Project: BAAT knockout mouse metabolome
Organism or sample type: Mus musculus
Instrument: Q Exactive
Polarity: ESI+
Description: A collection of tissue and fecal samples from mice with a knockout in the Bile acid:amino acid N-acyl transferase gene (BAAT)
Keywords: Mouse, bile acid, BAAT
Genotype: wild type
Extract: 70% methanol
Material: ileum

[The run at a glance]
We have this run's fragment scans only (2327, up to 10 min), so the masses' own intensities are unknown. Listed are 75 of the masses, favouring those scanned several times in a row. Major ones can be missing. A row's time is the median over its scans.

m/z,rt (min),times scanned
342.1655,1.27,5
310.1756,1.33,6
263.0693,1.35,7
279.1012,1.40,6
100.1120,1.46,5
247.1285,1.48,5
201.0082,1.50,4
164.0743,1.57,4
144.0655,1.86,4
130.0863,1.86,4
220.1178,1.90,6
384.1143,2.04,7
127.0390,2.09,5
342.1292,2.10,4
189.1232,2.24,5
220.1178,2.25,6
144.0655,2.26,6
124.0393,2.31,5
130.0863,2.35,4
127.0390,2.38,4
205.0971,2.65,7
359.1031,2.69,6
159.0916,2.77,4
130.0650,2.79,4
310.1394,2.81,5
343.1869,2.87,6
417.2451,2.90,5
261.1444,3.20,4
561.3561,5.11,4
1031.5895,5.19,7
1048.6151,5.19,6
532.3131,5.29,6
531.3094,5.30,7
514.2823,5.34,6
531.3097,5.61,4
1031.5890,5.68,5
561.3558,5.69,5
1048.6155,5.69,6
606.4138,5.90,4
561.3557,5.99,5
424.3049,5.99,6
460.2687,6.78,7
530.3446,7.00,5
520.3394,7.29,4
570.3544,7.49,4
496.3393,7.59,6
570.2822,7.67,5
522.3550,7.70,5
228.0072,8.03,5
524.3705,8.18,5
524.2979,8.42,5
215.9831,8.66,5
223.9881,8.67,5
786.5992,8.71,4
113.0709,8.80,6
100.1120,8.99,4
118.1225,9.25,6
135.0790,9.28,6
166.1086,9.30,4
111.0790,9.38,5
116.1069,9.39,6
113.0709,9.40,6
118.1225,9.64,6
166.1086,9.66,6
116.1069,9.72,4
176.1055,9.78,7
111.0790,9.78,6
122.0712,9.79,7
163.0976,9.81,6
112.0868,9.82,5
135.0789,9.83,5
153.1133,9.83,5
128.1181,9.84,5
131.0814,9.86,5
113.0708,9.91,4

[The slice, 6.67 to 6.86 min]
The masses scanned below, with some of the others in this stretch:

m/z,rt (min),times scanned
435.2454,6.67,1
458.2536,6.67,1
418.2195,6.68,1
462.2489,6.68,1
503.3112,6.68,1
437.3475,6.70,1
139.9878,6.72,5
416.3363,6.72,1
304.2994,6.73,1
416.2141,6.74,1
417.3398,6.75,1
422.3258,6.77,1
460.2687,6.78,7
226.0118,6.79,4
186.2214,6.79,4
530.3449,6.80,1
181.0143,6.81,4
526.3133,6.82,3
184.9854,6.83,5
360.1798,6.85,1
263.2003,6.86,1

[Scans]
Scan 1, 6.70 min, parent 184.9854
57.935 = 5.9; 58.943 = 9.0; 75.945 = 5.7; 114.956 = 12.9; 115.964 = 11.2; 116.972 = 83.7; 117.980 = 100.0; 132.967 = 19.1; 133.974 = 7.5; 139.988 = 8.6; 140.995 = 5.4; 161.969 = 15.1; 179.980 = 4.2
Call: Reads as inorganic or metal-containing ion.

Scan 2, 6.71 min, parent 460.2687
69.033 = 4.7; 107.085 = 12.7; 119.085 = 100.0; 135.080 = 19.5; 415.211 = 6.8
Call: Best ion formula, uncertain: C26H38NO6+. This scan alone may not settle the call.
Annotated peaks:
- 69.033 C4H5O+
- 107.085 C8H11+
- 119.085 C9H11+
- 135.080 C9H11O+
- 415.211 C24H31O6+ loss of C2H7N

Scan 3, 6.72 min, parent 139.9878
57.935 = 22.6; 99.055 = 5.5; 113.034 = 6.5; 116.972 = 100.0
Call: Reads as inorganic or metal-containing ion.

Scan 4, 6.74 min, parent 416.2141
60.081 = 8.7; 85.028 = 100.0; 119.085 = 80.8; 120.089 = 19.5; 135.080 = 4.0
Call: Best ion formula, uncertain: C24H31O6+. What was isolated is the M+1 isotope of that ion.

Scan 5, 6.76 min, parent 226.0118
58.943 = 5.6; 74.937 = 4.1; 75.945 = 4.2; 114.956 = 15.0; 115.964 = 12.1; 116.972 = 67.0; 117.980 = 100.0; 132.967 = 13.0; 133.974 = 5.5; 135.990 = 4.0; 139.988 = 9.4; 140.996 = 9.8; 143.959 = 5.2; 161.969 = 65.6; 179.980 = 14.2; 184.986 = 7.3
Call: Reads as inorganic or metal-containing ion.

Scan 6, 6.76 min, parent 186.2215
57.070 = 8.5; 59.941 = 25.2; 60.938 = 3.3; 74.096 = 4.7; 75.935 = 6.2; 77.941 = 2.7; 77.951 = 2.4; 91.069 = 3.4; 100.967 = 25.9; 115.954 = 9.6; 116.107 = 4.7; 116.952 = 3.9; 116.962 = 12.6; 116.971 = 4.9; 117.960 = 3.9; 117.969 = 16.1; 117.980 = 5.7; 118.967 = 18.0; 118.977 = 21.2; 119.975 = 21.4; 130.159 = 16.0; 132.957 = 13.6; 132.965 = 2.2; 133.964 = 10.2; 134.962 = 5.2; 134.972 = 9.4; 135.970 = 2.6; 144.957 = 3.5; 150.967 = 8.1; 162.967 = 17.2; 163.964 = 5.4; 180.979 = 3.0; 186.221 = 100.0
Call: The ion is C12H28N+. Some main peaks are unassigned, so the spectrum may be mixed.

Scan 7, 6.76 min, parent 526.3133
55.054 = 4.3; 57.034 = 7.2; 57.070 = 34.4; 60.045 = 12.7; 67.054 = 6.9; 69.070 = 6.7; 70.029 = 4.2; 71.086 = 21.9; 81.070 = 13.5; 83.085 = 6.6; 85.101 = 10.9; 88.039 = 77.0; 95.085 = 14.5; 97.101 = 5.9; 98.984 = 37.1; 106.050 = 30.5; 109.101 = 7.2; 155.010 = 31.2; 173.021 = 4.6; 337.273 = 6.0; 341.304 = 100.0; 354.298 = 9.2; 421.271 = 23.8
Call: Tentatively the lipid LPS 18:0 (C24H48NO9P, [M+H]+).
Annotated peaks:
- 55.054 C4H7+
- 57.034 C3H5O+
- 57.070 C4H9+
- 60.045 C2H6NO+
- 67.054 C5H7+
- 69.070 C5H9+
- 70.029 C3H4NO+
- 71.086 C5H11+
- 81.070 C6H9+
- 83.085 C6H11+
- 85.101 C6H13+
- 88.039 C3H6NO2+
- 95.085 C7H11+
- 97.101 C7H13+
- 98.984 H4O4P+
- 106.050 C3H8NO3+
- 109.101 C8H13+
- 155.010 C3H8O5P+
- 173.021 C3H10O6P+
- 337.273 C21H37O3+
- 341.304 C21H41O3+
- 421.271 C21H42O6P+

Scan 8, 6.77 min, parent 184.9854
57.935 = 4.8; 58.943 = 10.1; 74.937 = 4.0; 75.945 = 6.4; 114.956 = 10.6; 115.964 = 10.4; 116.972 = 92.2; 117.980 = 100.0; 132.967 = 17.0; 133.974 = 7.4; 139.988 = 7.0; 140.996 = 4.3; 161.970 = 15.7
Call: Reads as inorganic or metal-containing ion.

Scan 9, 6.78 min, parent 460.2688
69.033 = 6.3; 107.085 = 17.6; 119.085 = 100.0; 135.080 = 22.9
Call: Best ion formula, uncertain: C26H38NO6+. This scan alone may not settle the call.
Annotated peaks:
- 69.033 C4H5O+
- 107.085 C8H11+
- 119.085 C9H11+
- 135.080 C9H11O+

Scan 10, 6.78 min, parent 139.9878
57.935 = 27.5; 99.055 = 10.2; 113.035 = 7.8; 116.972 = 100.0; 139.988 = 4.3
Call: Reads as inorganic or metal-containing ion.

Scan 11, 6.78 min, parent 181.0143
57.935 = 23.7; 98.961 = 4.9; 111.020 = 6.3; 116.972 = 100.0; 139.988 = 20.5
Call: Reads as inorganic or metal-containing ion.

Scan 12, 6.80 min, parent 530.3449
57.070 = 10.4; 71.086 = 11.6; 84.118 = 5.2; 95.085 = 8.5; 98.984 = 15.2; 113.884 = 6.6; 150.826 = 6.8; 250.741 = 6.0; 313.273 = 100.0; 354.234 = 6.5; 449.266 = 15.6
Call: Probably LPG 18:0, C24H49O9P, as [M+NH4]+. This scan alone may not settle the call.
Annotated peaks:
- 57.070 C4H9+
- 71.086 C5H11+
- 95.085 C7H11+
- 98.984 H4O4P+
- 313.273 C19H37O3+
- 449.266 C22H42O7P+

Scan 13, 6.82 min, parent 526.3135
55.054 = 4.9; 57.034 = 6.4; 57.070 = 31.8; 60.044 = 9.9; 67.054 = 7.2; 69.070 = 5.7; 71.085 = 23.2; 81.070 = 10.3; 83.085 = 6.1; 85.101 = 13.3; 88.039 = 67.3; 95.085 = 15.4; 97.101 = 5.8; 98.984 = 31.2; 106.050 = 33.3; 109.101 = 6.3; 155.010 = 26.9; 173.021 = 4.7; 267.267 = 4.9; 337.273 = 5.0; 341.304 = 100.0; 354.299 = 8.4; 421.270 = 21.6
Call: Tentatively the lipid LPS 18:0 (C24H48NO9P, [M+H]+).
Annotated peaks:
- 55.054 C4H7+
- 57.034 C3H5O+
- 57.070 C4H9+
- 60.044 C2H6NO+
- 67.054 C5H7+
- 69.070 C5H9+
- 71.085 C5H11+
- 81.070 C6H9+
- 83.085 C6H11+
- 85.101 C6H13+
- 88.039 C3H6NO2+
- 95.085 C7H11+
- 97.101 C7H13+
- 98.984 H4O4P+
- 106.050 C3H8NO3+
- 109.101 C8H13+
- 155.010 C3H8O5P+
- 173.021 C3H10O6P+
- 267.267 C18H35O+
- 337.273 C21H37O3+
- 341.304 C21H41O3+
- 354.299 C21H40NO3+
- 421.270 C21H42O6P+

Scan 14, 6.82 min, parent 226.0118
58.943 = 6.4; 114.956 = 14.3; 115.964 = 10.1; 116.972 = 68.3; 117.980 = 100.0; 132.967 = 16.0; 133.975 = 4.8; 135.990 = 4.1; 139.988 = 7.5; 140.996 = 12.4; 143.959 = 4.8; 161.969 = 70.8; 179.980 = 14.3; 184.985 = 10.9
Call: Reads as inorganic or metal-containing ion.

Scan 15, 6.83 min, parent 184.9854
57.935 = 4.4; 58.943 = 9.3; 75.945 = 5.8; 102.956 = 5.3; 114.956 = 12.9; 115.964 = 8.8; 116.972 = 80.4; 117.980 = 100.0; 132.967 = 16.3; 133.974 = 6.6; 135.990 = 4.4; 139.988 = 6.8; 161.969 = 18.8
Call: Reads as inorganic or metal-containing ion.

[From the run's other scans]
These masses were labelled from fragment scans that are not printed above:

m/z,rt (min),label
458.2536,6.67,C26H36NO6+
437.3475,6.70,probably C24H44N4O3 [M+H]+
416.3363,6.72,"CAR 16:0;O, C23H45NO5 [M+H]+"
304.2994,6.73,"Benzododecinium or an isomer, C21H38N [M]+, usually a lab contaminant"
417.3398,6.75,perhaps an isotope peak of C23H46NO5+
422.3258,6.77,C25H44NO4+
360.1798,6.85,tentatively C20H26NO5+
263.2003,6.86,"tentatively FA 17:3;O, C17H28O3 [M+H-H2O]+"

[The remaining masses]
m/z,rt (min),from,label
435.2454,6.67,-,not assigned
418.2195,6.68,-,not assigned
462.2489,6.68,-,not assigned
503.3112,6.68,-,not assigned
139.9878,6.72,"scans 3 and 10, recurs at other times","probably an inorganic or metal-containing ion (perhaps background, or a peak's tail)"
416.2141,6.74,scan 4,perhaps an isotope peak of C24H31O6+
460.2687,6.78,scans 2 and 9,tentatively C26H38NO6+
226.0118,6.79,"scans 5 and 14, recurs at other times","probably an inorganic or metal-containing ion (perhaps background, or a peak's tail)"
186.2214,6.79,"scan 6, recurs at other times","probably C12H28N+ (the spectrum may be mixed) (perhaps background, or a peak's tail)"
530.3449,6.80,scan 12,"likely LPG 18:0, C24H49O9P [M+NH4]+"
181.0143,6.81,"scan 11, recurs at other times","probably an inorganic or metal-containing ion (perhaps background, or a peak's tail)"
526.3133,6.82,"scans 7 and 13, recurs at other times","tentatively LPS 18:0, C24H48NO9P [M+H]+ (perhaps background, or a peak's tail)"
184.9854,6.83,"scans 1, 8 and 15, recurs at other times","probably an inorganic or metal-containing ion (perhaps background, or a peak's tail)"